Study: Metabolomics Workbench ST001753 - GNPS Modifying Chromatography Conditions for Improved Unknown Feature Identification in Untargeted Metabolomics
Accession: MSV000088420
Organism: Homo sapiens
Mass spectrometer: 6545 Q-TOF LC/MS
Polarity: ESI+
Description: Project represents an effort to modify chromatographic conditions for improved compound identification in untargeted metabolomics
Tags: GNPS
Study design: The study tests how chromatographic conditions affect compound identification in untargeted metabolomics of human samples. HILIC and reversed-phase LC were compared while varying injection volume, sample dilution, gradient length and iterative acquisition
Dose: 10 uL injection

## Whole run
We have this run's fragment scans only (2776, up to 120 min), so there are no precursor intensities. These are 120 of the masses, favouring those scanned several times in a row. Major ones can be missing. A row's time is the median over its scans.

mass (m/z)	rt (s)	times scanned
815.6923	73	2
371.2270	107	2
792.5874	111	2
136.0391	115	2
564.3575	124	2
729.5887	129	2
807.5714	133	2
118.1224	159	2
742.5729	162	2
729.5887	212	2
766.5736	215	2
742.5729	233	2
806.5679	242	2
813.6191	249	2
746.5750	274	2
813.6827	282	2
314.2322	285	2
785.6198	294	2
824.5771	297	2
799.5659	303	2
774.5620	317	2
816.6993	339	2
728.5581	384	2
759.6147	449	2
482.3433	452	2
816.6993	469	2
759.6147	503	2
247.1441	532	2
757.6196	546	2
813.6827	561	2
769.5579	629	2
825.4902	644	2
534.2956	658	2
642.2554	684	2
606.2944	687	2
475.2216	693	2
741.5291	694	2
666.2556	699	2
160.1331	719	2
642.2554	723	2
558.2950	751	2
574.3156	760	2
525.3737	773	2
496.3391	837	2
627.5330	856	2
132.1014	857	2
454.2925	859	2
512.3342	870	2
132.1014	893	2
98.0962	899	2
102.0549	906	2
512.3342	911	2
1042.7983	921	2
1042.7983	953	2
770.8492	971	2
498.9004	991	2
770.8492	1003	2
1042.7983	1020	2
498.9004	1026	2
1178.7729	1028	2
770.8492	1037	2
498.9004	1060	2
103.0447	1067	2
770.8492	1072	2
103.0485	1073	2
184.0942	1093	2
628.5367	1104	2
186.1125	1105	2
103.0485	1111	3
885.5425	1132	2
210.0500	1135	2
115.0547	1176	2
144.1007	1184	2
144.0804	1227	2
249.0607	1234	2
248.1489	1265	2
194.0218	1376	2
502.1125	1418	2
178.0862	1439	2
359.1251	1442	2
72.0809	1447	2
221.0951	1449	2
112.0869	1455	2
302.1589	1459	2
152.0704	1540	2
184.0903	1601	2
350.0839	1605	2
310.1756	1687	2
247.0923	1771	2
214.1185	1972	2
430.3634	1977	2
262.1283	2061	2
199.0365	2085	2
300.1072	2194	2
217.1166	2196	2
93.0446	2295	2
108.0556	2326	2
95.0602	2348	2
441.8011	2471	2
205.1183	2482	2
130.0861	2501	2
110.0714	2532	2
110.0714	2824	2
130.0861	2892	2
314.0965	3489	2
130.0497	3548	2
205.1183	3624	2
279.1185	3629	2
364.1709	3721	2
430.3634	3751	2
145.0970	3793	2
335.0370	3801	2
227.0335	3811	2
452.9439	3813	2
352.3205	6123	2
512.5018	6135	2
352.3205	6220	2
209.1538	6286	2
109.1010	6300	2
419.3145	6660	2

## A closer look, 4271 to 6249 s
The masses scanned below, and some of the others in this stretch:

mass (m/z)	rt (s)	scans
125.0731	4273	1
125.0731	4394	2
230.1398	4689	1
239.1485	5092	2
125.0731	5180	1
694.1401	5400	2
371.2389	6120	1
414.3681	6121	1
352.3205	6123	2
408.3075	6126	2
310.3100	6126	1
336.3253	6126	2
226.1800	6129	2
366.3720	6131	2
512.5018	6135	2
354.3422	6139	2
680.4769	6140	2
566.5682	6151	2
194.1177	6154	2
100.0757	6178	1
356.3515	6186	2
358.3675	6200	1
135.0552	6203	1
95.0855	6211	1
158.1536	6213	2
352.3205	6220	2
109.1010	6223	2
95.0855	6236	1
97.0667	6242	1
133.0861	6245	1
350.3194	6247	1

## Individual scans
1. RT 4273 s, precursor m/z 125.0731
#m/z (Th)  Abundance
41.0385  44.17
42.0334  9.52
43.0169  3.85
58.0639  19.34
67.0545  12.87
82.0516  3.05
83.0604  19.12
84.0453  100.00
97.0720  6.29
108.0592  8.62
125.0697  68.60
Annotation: By mass alone: 67.0545 C5H7+.

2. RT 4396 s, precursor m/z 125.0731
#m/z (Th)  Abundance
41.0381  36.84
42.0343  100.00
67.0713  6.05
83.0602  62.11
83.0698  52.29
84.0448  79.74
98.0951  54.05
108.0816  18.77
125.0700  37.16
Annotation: By mass alone: 84.0448 C4H6NO+, 42.0343 C2H4N+. Possible markers: 84.0448 (glutamate or glutamine fragment).

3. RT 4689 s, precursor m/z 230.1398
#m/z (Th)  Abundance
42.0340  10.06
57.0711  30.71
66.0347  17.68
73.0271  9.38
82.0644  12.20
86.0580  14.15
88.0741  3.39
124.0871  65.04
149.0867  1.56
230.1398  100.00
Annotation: By mass alone: 82.0644 C5H8N+, 42.0340 C2H4N+.

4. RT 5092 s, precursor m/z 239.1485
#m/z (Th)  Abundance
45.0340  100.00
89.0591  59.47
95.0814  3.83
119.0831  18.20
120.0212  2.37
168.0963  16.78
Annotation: [M+H]+ of C10H22O6, probably pentaethylene glycol, OCCOCCOCCOCCOCCO. Confidence 0.75.
Ranked candidates for C10H22O6 [M+H]+: pentaethylene glycol, OCCOCCOCCOCCOCCO, p=75%; not listed, p=25%
Peak assignments: m/z 89.0591 C4H9O2+ from *CCOCCO; m/z 45.0340 C2H5O+

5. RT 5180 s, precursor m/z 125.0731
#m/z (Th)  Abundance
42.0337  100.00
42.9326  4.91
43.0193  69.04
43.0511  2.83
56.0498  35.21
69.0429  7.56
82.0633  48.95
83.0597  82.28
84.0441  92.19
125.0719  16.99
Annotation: By mass alone: 56.0498 C3H6N+.

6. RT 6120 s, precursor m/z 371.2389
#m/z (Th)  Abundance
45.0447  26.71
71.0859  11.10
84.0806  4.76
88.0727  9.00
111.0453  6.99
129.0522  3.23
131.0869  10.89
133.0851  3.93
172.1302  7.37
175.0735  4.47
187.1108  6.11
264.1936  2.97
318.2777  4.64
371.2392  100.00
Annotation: By mass alone: 84.0806 C5H10N+, 71.0859 C5H11+. Possible markers: 84.0806 (lysine or pipecolate immonium).

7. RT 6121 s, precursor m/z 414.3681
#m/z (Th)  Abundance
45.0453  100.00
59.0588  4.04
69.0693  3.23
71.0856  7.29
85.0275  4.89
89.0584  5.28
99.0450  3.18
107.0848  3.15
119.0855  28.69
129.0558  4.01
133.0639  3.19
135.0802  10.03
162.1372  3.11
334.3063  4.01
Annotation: Formula candidates: C23H48N3O3+, score 0.47. By mass alone: 135.0802 C9H11O+, 119.0855 C9H11+, 71.0856 C5H11+.

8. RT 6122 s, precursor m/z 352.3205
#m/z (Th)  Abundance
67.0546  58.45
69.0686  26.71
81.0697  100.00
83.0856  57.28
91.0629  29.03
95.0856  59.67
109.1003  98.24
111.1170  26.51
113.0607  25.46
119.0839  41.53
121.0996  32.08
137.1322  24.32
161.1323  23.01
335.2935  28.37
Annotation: Ion formula C22H42NO2+; adduct and structure open. Confidence 1.00.
Peak assignments: m/z 335.2935 C22H39O2+ loss of NH3; m/z 161.1323 C12H17+; m/z 137.1322 C10H17+; m/z 111.1170 C8H15+; m/z 109.1003 C8H13+; m/z 95.0856 C7H11+; m/z 83.0856 C6H11+; m/z 81.0697 C6H9+; m/z 67.0546 C5H7+

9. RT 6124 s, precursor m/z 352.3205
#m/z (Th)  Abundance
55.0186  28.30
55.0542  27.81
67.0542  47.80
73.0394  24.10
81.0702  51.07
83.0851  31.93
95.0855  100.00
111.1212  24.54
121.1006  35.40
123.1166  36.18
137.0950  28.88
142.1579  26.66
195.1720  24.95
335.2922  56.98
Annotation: Ion C22H42NO2+, likely [M+H]+ of C22H41NO2; structure open. Confidence 0.85.
Peak assignments: m/z 142.1579 C9H20N+; m/z 137.0950 C9H13O+; m/z 123.1166 C9H15+; m/z 121.1006 C9H13+; m/z 95.0855 C7H11+; m/z 83.0851 C6H11+; m/z 81.0702 C6H9+; m/z 67.0542 C5H7+; m/z 55.0542 C4H7+; m/z 55.0186 C3H3O+

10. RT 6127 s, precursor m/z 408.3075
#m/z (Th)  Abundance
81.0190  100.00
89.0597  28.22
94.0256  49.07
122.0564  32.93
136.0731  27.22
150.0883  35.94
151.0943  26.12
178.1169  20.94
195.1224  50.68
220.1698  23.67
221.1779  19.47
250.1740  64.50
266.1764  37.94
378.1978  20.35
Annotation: Best ion formula, uncertain: C22H43NNaO4+. Confidence 0.59.
Peak assignments: m/z 221.1779 C14H23NO+•; m/z 220.1698 C14H22NO+; m/z 150.0883 C7H13NNaO+; m/z 136.0731 C6H11NNaO+; m/z 94.0256 C3H5NNaO+

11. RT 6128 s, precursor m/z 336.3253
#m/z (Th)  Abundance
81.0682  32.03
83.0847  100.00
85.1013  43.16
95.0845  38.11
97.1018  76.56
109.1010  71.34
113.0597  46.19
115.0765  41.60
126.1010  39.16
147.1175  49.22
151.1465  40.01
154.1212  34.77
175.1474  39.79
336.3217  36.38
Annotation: Tentatively the lipid FA 22:2 amide (C22H41NO, [M+H]+).

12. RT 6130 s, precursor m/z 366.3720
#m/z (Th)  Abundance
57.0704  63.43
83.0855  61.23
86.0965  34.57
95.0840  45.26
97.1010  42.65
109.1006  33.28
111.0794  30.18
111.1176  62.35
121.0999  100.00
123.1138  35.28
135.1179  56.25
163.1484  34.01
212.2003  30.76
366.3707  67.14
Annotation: Best ion formula, uncertain: C24H48NO+. Confidence 0.83.
Peak assignments: m/z 366.3707 C24H48NO+ (precursor); m/z 212.2003 C13H26NO+; m/z 163.1484 C12H19+; m/z 111.1176 C8H15+; m/z 111.0794 C7H11O+; m/z 109.1006 C8H13+; m/z 97.1010 C7H13+; m/z 86.0965 C5H12N+; m/z 83.0855 C6H11+; m/z 57.0704 C4H9+

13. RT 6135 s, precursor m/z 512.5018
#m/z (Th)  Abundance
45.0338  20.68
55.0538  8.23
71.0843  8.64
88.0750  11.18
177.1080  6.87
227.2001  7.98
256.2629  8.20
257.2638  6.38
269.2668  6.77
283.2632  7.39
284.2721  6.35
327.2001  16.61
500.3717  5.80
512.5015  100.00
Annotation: Best ion formula, uncertain: C32H66NO3+. This scan alone may not settle the call.

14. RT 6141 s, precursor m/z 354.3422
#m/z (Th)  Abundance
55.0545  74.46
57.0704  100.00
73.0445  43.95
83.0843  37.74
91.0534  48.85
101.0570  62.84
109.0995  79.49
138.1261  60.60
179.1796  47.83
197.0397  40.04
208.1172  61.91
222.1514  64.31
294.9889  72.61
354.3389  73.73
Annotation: By mass alone: 57.0704 C4H9+, 55.0545 C4H7+.

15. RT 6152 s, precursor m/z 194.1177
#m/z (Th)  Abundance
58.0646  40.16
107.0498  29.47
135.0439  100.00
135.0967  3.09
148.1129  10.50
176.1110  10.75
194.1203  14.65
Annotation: Tentatively (4-carboxyphenyl)methyl-trimethylazanium, C[N+](C)(C)Cc1ccc(C(=O)O)cc1 (C11H16NO2, [M]+). Confidence 0.57.
Ranked candidates for C11H16NO2 [M]+: (4-carboxyphenyl)methyl-trimethylazanium, C[N+](C)(C)Cc1ccc(C(=O)O)cc1, p=57%; (3-carboxyphenyl)methyl-trimethylazanium, C[N+](C)(C)Cc1cccc(C(=O)O)c1, p=6%; not listed, p=37%
Peak assignments: m/z 148.1129 C10H14N+ loss of CH2O2; m/z 135.0439 C8H7O2+ loss of C3H9N; m/z 107.0498 C7H7O+ loss of C4H9NO; m/z 58.0646 C3H8N+

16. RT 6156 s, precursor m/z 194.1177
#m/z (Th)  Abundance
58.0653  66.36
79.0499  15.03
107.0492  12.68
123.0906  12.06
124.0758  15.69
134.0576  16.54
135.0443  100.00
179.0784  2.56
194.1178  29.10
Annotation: Tentatively (4-carboxyphenyl)methyl-trimethylazanium, C[N+](C)(C)Cc1ccc(C(=O)O)cc1 (C11H16NO2, [M]+). Confidence 0.55.
Ranked candidates for C11H16NO2 [M]+: (4-carboxyphenyl)methyl-trimethylazanium, C[N+](C)(C)Cc1ccc(C(=O)O)cc1, p=55%; (3-carboxyphenyl)methyl-trimethylazanium, C[N+](C)(C)Cc1cccc(C(=O)O)c1, p=6%; not listed, p=39%
Peak assignments: m/z 194.1178 C11H16NO2+ (precursor); m/z 135.0443 C8H7O2+ loss of C3H9N; m/z 124.0758 C7H10NO+ loss of C4H6O; m/z 107.0492 C7H7O+ loss of C4H9NO; m/z 58.0653 C3H8N+

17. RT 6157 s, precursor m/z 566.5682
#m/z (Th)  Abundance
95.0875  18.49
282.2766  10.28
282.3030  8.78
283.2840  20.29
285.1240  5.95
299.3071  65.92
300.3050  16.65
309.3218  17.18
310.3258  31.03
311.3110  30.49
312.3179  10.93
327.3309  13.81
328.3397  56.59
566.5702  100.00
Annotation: Best ion formula, uncertain: C36H73N2O2+. What was isolated is the M+1 isotope of that ion.

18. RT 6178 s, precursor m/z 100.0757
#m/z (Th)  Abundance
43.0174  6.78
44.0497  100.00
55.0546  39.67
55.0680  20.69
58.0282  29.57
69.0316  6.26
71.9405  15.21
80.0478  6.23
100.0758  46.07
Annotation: Ion C5H10NO+, likely [M+H]+ of C5H9NO; structure open. Confidence 0.95.
Peak assignments: m/z 100.0758 C5H10NO+ (precursor); m/z 58.0282 C2H4NO+ loss of C3H6; m/z 55.0546 C4H7+ loss of CH3NO; m/z 44.0497 C2H6N+ loss of C3H4O; m/z 43.0174 C2H3O+ loss of C3H7N

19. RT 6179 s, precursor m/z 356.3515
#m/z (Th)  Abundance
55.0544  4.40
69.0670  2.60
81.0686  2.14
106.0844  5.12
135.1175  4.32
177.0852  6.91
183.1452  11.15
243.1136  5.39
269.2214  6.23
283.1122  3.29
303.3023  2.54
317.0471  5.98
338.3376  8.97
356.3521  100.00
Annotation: Best ion formula, uncertain: C22H46NO2+.

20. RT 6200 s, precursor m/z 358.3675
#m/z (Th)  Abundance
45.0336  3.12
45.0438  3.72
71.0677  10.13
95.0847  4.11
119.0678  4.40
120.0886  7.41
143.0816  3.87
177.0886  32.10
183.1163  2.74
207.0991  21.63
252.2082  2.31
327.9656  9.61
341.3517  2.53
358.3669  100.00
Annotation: Best ion formula, uncertain: C22H48NO2+.

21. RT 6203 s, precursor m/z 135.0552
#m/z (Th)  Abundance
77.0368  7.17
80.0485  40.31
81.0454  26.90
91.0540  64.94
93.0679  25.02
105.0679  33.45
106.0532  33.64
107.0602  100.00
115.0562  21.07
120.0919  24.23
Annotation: Best ion formula, uncertain: C7H7N2O+. This spectrum alone may not be enough to confirm it. Confidence 0.84.
Peak assignments: m/z 107.0602 C6H7N2+ loss of CO; m/z 106.0532 C6H6N2+•; m/z 81.0454 C4H5N2+ loss of C3H2O; m/z 80.0485 C5H6N+ loss of C2HNO

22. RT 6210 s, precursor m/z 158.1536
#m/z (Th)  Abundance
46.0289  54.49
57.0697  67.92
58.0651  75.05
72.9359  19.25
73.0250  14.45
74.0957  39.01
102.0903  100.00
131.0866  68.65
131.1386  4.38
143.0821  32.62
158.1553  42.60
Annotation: Ion C9H20NO+, likely [M+H]+ of C9H19NO; structure open. This scan alone may not settle the call. Confidence 0.92.
Peak assignments: m/z 158.1553 C9H20NO+ (precursor); m/z 102.0903 C5H12NO+ loss of C4H8; m/z 74.0957 C4H12N+ loss of C5H8O; m/z 58.0651 C3H8N+; m/z 57.0697 C4H9+; m/z 46.0289 CH4NO+

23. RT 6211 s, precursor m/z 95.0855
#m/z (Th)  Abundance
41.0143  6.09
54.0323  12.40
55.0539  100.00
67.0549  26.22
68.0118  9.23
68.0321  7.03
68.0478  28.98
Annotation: Ion formula C7H11+; adduct and structure open. Possibly formed in the source. Confidence 0.91.
Peak assignments: m/z 67.0549 C5H7+ loss of C2H4; m/z 55.0539 C4H7+ loss of C3H4

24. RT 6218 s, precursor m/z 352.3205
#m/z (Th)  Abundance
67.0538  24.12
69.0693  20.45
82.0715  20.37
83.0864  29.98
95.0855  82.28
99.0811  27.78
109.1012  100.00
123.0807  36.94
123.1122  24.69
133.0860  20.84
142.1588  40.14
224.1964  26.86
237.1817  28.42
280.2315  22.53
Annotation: Ion formula C22H42NO2+; adduct and structure open. Confidence 0.93.
Peak assignments: m/z 123.0807 C8H11O+; m/z 109.1012 C8H13+; m/z 99.0811 C6H11O+; m/z 95.0855 C7H11+; m/z 83.0864 C6H11+; m/z 69.0693 C5H9+; m/z 67.0538 C5H7+

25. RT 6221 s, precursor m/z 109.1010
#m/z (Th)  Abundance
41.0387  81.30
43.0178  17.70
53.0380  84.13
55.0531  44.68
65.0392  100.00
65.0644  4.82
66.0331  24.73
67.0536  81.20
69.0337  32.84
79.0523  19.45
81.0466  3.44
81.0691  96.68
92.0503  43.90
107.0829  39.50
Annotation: Ion formula C8H13+; adduct and structure open. Confidence 0.96.
Peak assignments: m/z 81.0691 C6H9+ loss of C2H4; m/z 67.0536 C5H7+ loss of C3H6; m/z 65.0392 C5H5+ loss of C3H8; m/z 53.0380 C4H5+ loss of C4H8; m/z 41.0387 C3H5+ loss of C5H8

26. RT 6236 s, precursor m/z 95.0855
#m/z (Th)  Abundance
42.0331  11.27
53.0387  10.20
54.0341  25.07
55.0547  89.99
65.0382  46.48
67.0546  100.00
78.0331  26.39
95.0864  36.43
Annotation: Ion formula C7H11+; adduct and structure open. Confidence 1.00.
Peak assignments: m/z 95.0864 C7H11+ (precursor); m/z 67.0546 C5H7+ loss of C2H4; m/z 65.0382 C5H5+ loss of C2H6; m/z 55.0547 C4H7+ loss of C3H4; m/z 53.0387 C4H5+ loss of C3H6

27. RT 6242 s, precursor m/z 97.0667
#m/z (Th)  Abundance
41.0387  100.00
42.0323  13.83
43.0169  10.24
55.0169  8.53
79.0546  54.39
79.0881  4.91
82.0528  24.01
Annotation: By mass alone: 79.0546 C6H7+, 41.0387 C3H5+.

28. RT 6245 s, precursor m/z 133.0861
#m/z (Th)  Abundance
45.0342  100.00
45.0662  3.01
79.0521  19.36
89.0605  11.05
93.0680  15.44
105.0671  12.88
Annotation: Best ion formula, uncertain: C6H13O3+. Possibly formed in the source. Confidence 0.87.
Peak assignments: m/z 89.0605 C4H9O2+ loss of C2H4O; m/z 45.0342 C2H5O+ loss of C4H8O2

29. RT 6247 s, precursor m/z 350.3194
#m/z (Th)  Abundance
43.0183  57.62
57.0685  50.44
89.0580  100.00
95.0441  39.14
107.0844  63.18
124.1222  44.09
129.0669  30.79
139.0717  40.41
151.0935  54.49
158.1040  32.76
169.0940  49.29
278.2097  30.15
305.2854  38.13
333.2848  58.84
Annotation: By mass alone: 43.0183 C2H3O+.

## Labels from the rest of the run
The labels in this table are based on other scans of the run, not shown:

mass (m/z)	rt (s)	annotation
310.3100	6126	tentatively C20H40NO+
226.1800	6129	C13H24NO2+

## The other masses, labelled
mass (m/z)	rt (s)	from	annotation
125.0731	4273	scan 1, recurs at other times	unknown (perhaps background, or a peak's tail)
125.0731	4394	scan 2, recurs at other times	unknown (perhaps background, or a peak's tail)
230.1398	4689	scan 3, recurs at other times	unknown (perhaps background, or a peak's tail)
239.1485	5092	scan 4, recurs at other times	likely pentaethylene glycol, C10H22O6 [M+H]+, usually a lab contaminant (perhaps background, or a peak's tail)
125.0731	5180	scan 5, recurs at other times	unknown (perhaps background, or a peak's tail)
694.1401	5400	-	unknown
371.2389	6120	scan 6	unknown
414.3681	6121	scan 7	unknown
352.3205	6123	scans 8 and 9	probably C22H41NO2 [M+H]+
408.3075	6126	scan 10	tentatively C22H43NNaO4+
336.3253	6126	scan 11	tentatively FA 22:2 amide, C22H41NO [M+H]+, usually a lab contaminant
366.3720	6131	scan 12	tentatively C24H48NO+
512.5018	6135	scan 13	tentatively C32H66NO3+
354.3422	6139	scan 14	unknown
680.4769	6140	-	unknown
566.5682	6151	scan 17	perhaps an isotope peak of C36H73N2O2+
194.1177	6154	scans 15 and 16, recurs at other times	tentatively (4-carboxyphenyl)methyl-trimethylazanium, C11H16NO2 [M]+, usually a lab contaminant (perhaps background, or a peak's tail)
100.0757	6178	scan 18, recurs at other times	probably C5H9NO [M+H]+ (perhaps background, or a peak's tail)
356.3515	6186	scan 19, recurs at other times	tentatively C22H46NO2+ (perhaps background, or a peak's tail)
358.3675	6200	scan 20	tentatively C22H48NO2+
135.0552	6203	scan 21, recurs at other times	tentatively C7H7N2O+ (perhaps background, or a peak's tail)
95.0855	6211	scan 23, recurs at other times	probably C7H11+ (perhaps background, or a peak's tail)
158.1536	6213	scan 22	probably C9H19NO [M+H]+
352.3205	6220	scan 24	C22H42NO2+
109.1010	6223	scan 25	C8H13+
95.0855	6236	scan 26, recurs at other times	C7H11+ (perhaps background, or a peak's tail)
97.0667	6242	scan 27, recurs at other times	unknown (perhaps background, or a peak's tail)
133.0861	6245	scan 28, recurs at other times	tentatively C6H13O3+ (perhaps background, or a peak's tail)
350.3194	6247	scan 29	unknown